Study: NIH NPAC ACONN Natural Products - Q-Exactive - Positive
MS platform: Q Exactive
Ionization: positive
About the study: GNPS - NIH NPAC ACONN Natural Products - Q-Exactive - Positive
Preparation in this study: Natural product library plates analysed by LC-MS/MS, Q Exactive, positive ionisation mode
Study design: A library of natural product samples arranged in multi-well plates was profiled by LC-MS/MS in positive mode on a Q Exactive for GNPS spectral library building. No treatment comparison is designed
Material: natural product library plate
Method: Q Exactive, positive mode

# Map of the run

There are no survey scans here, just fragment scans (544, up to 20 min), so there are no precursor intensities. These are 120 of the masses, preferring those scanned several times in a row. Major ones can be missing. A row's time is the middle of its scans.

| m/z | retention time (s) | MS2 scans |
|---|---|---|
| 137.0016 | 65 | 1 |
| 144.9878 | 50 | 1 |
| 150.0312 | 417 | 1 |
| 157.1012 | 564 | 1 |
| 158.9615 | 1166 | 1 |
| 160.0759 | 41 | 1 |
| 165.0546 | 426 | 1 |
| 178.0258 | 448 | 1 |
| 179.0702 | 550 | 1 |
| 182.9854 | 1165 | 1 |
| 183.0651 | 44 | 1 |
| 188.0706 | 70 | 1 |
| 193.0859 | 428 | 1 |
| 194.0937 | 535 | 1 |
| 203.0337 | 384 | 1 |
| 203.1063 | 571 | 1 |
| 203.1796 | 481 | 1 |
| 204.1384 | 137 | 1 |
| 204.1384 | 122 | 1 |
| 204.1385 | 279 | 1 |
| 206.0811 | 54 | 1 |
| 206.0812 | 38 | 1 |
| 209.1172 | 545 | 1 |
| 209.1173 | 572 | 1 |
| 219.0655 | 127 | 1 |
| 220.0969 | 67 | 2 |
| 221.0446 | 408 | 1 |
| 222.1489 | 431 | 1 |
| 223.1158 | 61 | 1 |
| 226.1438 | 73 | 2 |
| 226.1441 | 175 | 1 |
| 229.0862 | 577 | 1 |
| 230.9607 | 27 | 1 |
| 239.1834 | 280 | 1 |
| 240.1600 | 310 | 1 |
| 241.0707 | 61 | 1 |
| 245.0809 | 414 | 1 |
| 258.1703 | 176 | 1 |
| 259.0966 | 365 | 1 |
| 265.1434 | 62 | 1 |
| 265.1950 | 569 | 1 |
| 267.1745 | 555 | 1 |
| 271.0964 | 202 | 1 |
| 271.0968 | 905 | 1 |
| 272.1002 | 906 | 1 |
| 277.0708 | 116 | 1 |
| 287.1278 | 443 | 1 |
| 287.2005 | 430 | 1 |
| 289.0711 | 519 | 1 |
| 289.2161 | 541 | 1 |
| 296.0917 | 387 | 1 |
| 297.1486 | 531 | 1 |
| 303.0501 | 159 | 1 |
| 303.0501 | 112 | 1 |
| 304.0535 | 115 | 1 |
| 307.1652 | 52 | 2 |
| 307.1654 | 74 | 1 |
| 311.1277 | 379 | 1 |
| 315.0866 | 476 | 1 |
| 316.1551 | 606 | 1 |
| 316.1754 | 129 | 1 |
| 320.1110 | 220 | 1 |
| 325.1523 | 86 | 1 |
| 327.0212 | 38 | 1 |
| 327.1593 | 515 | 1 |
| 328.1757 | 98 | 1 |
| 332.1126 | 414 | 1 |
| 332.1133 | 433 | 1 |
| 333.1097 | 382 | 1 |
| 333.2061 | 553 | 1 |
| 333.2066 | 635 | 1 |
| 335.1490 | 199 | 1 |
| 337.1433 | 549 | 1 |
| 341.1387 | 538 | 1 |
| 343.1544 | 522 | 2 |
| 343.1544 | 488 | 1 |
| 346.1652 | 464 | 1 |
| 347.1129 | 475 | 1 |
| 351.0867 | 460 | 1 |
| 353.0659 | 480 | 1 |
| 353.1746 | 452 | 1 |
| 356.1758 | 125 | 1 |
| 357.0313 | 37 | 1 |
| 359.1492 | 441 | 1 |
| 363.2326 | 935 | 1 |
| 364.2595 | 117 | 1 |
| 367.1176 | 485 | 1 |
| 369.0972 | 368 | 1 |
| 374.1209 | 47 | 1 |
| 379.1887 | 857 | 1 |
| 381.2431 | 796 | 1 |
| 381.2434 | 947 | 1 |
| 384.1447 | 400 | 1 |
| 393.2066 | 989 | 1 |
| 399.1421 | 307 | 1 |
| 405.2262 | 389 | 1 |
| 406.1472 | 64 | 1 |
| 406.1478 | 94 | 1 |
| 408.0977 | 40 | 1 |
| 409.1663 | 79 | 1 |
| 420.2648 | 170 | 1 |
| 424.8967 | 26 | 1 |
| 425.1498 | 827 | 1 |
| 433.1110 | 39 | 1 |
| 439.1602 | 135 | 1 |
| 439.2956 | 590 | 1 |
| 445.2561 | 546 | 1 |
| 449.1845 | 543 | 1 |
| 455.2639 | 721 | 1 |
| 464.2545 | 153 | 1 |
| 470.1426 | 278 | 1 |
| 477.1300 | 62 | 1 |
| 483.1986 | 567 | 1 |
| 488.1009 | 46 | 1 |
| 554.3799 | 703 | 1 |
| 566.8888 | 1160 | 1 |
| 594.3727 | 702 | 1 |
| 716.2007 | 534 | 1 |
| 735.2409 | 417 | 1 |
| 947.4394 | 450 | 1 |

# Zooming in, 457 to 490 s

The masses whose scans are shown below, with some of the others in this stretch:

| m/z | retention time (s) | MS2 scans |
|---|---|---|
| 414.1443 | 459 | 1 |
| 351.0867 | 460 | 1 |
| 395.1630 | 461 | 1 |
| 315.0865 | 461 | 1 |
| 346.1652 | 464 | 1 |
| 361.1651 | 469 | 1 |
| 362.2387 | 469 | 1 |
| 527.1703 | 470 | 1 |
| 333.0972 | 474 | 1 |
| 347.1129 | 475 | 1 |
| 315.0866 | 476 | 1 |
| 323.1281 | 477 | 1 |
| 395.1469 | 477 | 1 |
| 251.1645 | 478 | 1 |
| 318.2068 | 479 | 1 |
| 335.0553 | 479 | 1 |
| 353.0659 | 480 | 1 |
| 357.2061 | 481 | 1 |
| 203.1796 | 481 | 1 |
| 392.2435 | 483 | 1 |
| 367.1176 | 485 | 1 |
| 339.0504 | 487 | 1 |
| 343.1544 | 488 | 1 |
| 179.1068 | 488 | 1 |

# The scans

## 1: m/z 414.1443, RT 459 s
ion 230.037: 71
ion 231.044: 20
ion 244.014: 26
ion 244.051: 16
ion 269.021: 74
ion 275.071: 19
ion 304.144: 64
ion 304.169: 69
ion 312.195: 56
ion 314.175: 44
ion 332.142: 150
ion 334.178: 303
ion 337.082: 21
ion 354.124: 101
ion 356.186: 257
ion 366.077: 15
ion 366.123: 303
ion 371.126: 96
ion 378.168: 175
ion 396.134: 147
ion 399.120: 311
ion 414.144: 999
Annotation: Precursor loses H2O to 396.134, HCl to 378.168, C2H4O2 to 354.124, HPO3 to 334.178. Formula candidates: C21H26ClNNaO4+, score 0.08. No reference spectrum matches.

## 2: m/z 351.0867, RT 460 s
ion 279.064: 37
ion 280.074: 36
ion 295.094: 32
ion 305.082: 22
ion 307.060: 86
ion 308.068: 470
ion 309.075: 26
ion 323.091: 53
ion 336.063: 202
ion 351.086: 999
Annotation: Ion formula C20H15O6+; adduct and structure open.
Fragment ions: 351.086 C20H15O6+ precursor | 336.063 C19H12O6+• | 323.091 C19H15O5+ (CO lost) | 309.075 C18H13O5+ (C2H2O lost) | 308.068 C18H12O5+• | 307.060 C18H11O5+ (C2H4O lost) | 279.064 C17H11O4+ (C3H4O2 lost)

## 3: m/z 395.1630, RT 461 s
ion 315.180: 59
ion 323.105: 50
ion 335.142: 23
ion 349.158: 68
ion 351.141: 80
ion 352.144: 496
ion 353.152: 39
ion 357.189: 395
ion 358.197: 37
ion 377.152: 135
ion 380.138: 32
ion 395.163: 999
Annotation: Precursor loses H2O to 377.152, CH2O2 to 349.158. Formula: undetermined. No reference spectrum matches.

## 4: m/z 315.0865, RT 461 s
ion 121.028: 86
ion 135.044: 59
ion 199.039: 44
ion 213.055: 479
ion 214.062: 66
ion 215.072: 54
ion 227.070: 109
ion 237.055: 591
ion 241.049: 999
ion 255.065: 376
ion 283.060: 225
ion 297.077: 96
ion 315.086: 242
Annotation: Ion formula C17H15O6+; adduct and structure open.
Fragment ions: 315.086 C17H15O6+ precursor | 297.077 C17H13O5+ (H2O lost) | 283.060 C16H11O5+ (CH4O lost) | 255.065 C15H11O4+ (C2H4O2 lost) | 241.049 C14H9O4+ (C3H6O2 lost) | 237.055 C15H9O3+ (C2H6O3 lost) | 227.070 C14H11O3+ (C3H4O3 lost) | 213.055 C13H9O3+ | 199.039 C12H7O3+ | 135.044 C8H7O2+ | 121.028 C7H5O2+

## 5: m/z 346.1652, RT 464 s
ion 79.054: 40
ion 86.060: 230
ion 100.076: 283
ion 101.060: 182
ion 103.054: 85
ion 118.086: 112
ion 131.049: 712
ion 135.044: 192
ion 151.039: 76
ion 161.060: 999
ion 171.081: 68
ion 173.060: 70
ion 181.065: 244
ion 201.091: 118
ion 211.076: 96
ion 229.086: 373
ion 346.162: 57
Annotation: Ion formula C19H24NO5+; adduct and structure open.
Fragment ions: 346.162 C19H24NO5+ precursor | 229.086 C14H13O3+ | 211.076 C14H11O2+ | 201.091 C13H13O2+ | 181.065 C13H9O+ | 173.060 C11H9O2+ | 171.081 C12H11O+ | 161.060 C10H9O2+ | 151.039 C8H7O3+ | 135.044 C8H7O2+ | 131.049 C9H7O+ | 118.086 C5H12NO2+ | 103.054 C8H7+ | 101.060 C5H9O2+ | 100.076 C5H10NO+ | 86.060 C4H8NO+ | 79.054 C6H7+

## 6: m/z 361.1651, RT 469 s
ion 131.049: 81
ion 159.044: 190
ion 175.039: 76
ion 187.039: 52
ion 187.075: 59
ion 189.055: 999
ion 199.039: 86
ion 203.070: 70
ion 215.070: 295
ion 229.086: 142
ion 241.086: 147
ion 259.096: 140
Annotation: Likely formula C20H24O6 ([M+H]+, ion C20H25O6+).
Fragment ions: 259.096 C15H15O4+ | 241.086 C15H13O3+ | 229.086 C14H13O3+ | 215.070 C13H11O3+ | 203.070 C12H11O3+ | 199.039 C12H7O3+ | 189.055 C11H9O3+ | 187.075 C12H11O2+ | 187.039 C11H7O3+ | 175.039 C10H7O3+ | 159.044 C10H7O2+ | 131.049 C9H7O+

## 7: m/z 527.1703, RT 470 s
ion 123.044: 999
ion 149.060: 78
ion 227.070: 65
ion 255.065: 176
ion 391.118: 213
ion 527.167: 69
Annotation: Formula candidates: C31H27O8+, score 0.72. Top candidate: [M+H]+ of C31H26O8. Assuming C31H27O8+: assigned product ions: 391.118 C23H19O6+, 255.065 C15H11O4+, 227.070 C14H11O3+, 149.060 C9H9O2+, 123.044 C7H7O2+. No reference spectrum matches.

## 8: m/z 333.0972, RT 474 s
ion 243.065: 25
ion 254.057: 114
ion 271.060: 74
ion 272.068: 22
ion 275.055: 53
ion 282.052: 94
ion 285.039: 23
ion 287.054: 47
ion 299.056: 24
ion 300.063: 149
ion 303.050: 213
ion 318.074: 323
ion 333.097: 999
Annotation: Likely formula C17H16O7 ([M+H]+, ion C17H17O7+). Likely class: Benzopyrans.
Fragment ions: 333.097 C17H17O7+ precursor | 318.074 C16H14O7+• | 303.050 C15H11O7+ (C2H6 lost) | 300.063 C16H12O6+• | 299.056 C16H11O6+ | 287.054 C15H11O6+ (C2H6O lost) | 285.039 C15H9O6+ | 282.052 C16H10O5+• | 275.055 C14H11O6+ (C3H6O lost) | 271.060 C15H11O5+ (C2H6O2 lost) | 254.057 C15H10O4+• | 243.065 C14H11O4+ (C3H6O3 lost)
Structure candidates for C17H16O7 [M+H]+, most likely first: 18% COc1cc2c(=O)c3c(OC)c(OC)c(OC)cc3oc2cc1O | 82% not listed

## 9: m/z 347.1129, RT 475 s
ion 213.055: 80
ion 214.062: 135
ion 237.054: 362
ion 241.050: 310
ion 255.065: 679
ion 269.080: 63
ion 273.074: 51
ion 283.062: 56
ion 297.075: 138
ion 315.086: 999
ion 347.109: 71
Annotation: Likely formula C18H18O7 ([M+H]+, ion C18H19O7+).
Fragment ions: 347.109 C18H19O7+ precursor | 315.086 C17H15O6+ (CH4O lost) | 297.075 C17H13O5+ | 269.080 C16H13O4+ (C2H6O3 lost) | 255.065 C15H11O4+ (C3H8O3 lost) | 241.050 C14H9O4+ | 237.054 C15H9O3+ | 214.062 C13H10O3+• | 213.055 C13H9O3+
Structure candidates for C18H18O7 [M+H]+, most likely first: 14% COC(=O)CC1OC(C)C2=C(C(=O)c3cccc(O)c3C2=O)C1OC (in silico) | 86% not listed

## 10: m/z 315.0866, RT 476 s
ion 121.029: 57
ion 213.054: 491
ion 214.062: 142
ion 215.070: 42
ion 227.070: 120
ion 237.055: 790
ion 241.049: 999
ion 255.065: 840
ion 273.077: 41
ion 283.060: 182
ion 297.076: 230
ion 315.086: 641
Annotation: Ion formula C17H15O6+; adduct and structure open.
Fragment ions: 315.086 C17H15O6+ precursor | 297.076 C17H13O5+ (H2O lost) | 283.060 C16H11O5+ (CH4O lost) | 255.065 C15H11O4+ (C2H4O2 lost) | 241.049 C14H9O4+ (C3H6O2 lost) | 237.055 C15H9O3+ (C2H6O3 lost) | 227.070 C14H11O3+ (C3H4O3 lost) | 215.070 C13H11O3+ | 214.062 C13H10O3+• | 213.054 C13H9O3+ | 121.029 C7H5O2+

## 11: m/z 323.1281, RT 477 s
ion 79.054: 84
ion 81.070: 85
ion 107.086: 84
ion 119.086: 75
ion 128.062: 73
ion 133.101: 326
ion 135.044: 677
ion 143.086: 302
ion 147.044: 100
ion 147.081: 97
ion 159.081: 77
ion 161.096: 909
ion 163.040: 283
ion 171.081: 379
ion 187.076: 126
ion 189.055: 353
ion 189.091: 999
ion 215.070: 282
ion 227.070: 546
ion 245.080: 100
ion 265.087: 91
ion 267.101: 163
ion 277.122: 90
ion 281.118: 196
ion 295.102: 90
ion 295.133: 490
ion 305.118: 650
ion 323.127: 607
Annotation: Ion formula C20H19O4+; adduct and structure open.
Fragment ions: 323.127 C20H19O4+ precursor | 305.118 C20H17O3+ (H2O lost) | 295.133 C19H19O3+ (CO lost) | 277.122 C19H17O2+ (CH2O2 lost) | 267.101 C17H15O3+ (C3H4O lost) | 265.087 C17H13O3+ (C3H6O lost) | 245.080 C14H13O4+ (C6H6 lost) | 227.070 C14H11O3+ (C6H8O lost) | 215.070 C13H11O3+ | 189.091 C12H13O2+ | 189.055 C11H9O3+ | 187.076 C12H11O2+ | 171.081 C12H11O+ | 163.040 C9H7O3+ | 161.096 C11H13O+ | 159.081 C11H11O+ | 147.081 C10H11O+ | 147.044 C9H7O2+ | 143.086 C11H11+ | 135.044 C8H7O2+ | 133.101 C10H13+ | 119.086 C9H11+ | 107.086 C8H11+ | 81.070 C6H9+ | 79.054 C6H7+

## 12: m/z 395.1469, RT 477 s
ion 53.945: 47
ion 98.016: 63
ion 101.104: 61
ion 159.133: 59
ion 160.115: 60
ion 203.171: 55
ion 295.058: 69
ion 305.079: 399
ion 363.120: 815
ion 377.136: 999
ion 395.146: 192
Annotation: Tentative composition C21H24NaO6+.
Fragment ions: 395.146 C21H24NaO6+ precursor | 377.136 C21H22NaO5+ (H2O lost) | 363.120 C20H20NaO5+ (CH4O lost) | 305.079 C17H14NaO4+ (C4H10O2 lost) | 295.058 C15H12NaO5+

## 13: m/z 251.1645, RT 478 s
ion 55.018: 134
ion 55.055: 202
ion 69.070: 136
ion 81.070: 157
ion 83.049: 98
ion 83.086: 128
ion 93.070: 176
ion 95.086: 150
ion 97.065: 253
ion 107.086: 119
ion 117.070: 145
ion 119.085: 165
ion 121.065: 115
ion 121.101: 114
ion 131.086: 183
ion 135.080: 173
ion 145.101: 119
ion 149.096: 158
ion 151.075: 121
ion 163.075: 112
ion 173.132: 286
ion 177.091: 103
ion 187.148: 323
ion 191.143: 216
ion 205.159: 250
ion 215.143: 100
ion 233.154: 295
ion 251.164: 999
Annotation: Likely formula C15H22O3 ([M+H]+, ion C15H23O3+).
Fragment ions: 251.164 C15H23O3+ precursor | 233.154 C15H21O2+ (H2O lost) | 215.143 C15H19O+ (2 H2O lost) | 205.159 C14H21O+ (CH2O2 lost) | 191.143 C13H19O+ (C2H4O2 lost) | 187.148 C14H19+ (CH2O2 + H2O lost) | 177.091 C11H13O2+ (C4H10O lost) | 173.132 C13H17+ (C2H6O3 lost) | 163.075 C10H11O2+ (C5H12O lost) | 151.075 C9H11O2+ | 149.096 C10H13O+ | 145.101 C11H13+ | 135.080 C9H11O+ | 131.086 C10H11+ | 121.101 C9H13+ | 121.065 C8H9O+ | 119.085 C9H11+ | 117.070 C9H9+ | 107.086 C8H11+ | 97.065 C6H9O+ | 95.086 C7H11+ | 93.070 C7H9+ | 83.086 C6H11+ | 83.049 C5H7O+ | 81.070 C6H9+ | 69.070 C5H9+ | 55.055 C4H7+ | 55.018 C3H3O+

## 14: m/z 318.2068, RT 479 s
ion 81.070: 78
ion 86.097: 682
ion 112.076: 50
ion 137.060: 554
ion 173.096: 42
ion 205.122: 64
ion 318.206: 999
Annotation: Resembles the [M+H]+ spectrum of piperettine (O=C(CCCCC=Cc1ccc2c(c1)OCO2)N1CCCCC1, m/z 316.1907); the precursor differs by +H2. Ion C19H28NO3+, neutral C19H27NO3. Most simply two more hydrogens (a reduced form), position undetermined. The scaffold is a hypothesis.
Fragment ions: 318.206 C19H28NO3+ precursor | 205.122 C13H17O2+ | 173.096 C12H13O+ | 137.060 C8H9O2+ | 112.076 C6H10NO+ | 86.097 C5H12N+ | 81.070 C6H9+

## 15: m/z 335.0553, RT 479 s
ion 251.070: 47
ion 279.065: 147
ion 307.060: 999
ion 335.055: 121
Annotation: Tentative composition C19H11O6+.
Fragment ions: 335.055 C19H11O6+ precursor | 307.060 C18H11O5+ (CO lost) | 279.065 C17H11O4+ (C2O2 lost) | 251.070 C16H11O3+ (C3O3 lost)

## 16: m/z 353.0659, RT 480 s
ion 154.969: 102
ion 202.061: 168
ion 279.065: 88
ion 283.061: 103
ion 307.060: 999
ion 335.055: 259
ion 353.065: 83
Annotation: Ion formula C19H13O7+; adduct and structure open.
Fragment ions: 353.065 C19H13O7+ precursor | 335.055 C19H11O6+ (H2O lost) | 307.060 C18H11O5+ (CH2O2 lost) | 283.061 C16H11O5+ (C3H2O2 lost) | 279.065 C17H11O4+ (C2H2O3 lost)

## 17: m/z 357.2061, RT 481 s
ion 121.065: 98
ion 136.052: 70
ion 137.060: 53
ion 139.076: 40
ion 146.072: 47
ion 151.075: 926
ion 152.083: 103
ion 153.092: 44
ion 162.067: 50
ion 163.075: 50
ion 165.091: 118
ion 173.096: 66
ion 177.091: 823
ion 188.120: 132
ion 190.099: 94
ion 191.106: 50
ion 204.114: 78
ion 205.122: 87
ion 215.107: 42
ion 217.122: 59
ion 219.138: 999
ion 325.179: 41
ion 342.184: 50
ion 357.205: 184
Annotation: Ion formula C22H29O4+; adduct and structure open.
Fragment ions: 357.205 C22H29O4+ precursor | 325.179 C21H25O3+ (CH4O lost) | 219.138 C14H19O2+ | 217.122 C14H17O2+ | 215.107 C14H15O2+ | 205.122 C13H17O2+ | 191.106 C12H15O2+ | 188.120 C13H16O+• | 177.091 C11H13O2+ | 173.096 C12H13O+ | 165.091 C10H13O2+ | 163.075 C10H11O2+ | 153.092 C9H13O2+ | 152.083 C9H12O2+• | 151.075 C9H11O2+ | 139.076 C8H11O2+ | 137.060 C8H9O2+ | 121.065 C8H9O+

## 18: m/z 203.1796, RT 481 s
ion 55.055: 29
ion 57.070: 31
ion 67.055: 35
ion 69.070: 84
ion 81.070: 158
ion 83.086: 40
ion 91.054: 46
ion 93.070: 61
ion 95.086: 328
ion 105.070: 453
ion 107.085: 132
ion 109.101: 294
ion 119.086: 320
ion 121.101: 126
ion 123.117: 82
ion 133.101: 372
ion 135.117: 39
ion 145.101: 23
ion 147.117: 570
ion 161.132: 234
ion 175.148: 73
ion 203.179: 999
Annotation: Ion formula C15H23+; adduct and structure open.
Fragment ions: 203.179 C15H23+ precursor | 175.148 C13H19+ (C2H4 lost) | 161.132 C12H17+ (C3H6 lost) | 147.117 C11H15+ (C4H8 lost) | 145.101 C11H13+ (C4H10 lost) | 135.117 C10H15+ (C5H8 lost) | 133.101 C10H13+ (C5H10 lost) | 123.117 C9H15+ (C6H8 lost) | 121.101 C9H13+ (C6H10 lost) | 119.086 C9H11+ (C6H12 lost) | 109.101 C8H13+ (C7H10 lost) | 107.085 C8H11+ (C7H12 lost) | 105.070 C8H9+ (C7H14 lost) | 95.086 C7H11+ | 93.070 C7H9+ | 91.054 C7H7+ | 83.086 C6H11+ | 81.070 C6H9+ | 69.070 C5H9+ | 67.055 C5H7+ | 57.070 C4H9+ | 55.055 C4H7+

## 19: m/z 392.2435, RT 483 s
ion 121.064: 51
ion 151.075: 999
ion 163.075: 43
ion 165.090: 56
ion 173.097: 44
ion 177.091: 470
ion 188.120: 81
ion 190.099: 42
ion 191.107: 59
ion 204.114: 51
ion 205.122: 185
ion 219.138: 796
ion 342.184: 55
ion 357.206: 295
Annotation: Likely formula C22H30O5 ([M+NH4]+, ion C22H34NO5+).
Fragment ions: 357.206 C22H29O4+ (H2O + NH3 lost) | 219.138 C14H19O2+ | 205.122 C13H17O2+ | 191.107 C12H15O2+ | 177.091 C11H13O2+ | 173.097 C12H13O+ | 165.090 C10H13O2+ | 163.075 C10H11O2+ | 151.075 C9H11O2+ | 121.064 C8H9O+

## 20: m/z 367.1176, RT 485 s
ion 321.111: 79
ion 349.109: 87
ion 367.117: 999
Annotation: Ion formula C21H19O6+; adduct and structure open. May be an in-source fragment.

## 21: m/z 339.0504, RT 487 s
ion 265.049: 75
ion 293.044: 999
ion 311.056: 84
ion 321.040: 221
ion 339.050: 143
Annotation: Likely formula C18H10O7 ([M+H]+, ion C18H11O7+).
Fragment ions: 339.050 C18H11O7+ precursor | 293.044 C17H9O5+ (CH2O2 lost) | 265.049 C16H9O4+ (C2H2O3 lost)

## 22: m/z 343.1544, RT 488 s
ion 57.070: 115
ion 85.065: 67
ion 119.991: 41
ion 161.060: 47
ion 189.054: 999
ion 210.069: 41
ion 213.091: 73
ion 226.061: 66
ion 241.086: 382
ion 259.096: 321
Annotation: Ion formula C20H23O5+; adduct and structure open.
Fragment ions: 259.096 C15H15O4+ (C5H8O lost) | 241.086 C15H13O3+ | 213.091 C14H13O2+ | 189.054 C11H9O3+ | 161.060 C10H9O2+ | 85.065 C5H9O+ | 57.070 C4H9+

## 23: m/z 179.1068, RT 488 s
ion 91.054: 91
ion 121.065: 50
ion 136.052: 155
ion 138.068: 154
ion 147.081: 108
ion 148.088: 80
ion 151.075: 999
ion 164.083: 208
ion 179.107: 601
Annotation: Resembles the [M+H-H2O]+ spectrum of 1-(3,4-dimethoxyphenyl)-2-methylpropan-2-ol (COc1ccc(CC(C)(C)O)cc1OC, m/z 193.1223); the precursor differs by -CH2. Ion formula C11H15O2+. The formula is firmer than the structure.
Fragment ions: 179.107 C11H15O2+ precursor | 164.083 C10H12O2+• | 151.075 C9H11O2+ (C2H4 lost) | 147.081 C10H11O+ (CH4O lost) | 138.068 C8H10O2+• | 136.052 C8H8O2+• | 121.065 C8H9O+ (C3H6O lost) | 91.054 C7H7+ (C4H8O2 lost)

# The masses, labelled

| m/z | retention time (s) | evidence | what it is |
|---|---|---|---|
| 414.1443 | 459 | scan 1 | unassigned |
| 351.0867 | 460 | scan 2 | C20H15O6+ |
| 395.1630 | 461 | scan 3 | unassigned |
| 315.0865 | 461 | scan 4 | C17H15O6+ |
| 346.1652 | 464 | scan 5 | C19H24NO5+ |
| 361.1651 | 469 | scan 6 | probably C20H24O6 [M+H]+ |
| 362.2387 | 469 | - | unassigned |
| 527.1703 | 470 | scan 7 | unassigned |
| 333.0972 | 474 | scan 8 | probably C17H16O7 [M+H]+ |
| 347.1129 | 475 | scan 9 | probably C18H18O7 [M+H]+ |
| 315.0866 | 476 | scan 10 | C17H15O6+ |
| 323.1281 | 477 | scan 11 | C20H19O4+ |
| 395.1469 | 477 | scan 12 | tentatively C21H24NaO6+ |
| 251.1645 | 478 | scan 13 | probably C15H22O3 [M+H]+ |
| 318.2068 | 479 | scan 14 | probably C19H27NO3 [M+H]+ |
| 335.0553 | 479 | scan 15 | tentatively C19H11O6+ |
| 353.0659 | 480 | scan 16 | C19H13O7+ |
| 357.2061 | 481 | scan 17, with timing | probably [M+H-H2O]+ of the molecule that gives 392.2435 (C22H30O5) |
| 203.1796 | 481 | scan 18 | C15H23+ |
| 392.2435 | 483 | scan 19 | probably C22H30O5 [M+NH4]+ |
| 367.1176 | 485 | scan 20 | probably C21H19O6+ |
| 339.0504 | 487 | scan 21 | probably C18H10O7 [M+H]+ |
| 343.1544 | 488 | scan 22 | C20H23O5+ |
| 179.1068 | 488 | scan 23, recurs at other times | C11H15O2+ (perhaps background, or a peak's tail) |

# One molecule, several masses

- At 483 s, 2 masses probably come from one molecule, C22H30O5: 392.2435 [M+NH4]+ and 357.2061 [M+H-H2O]+.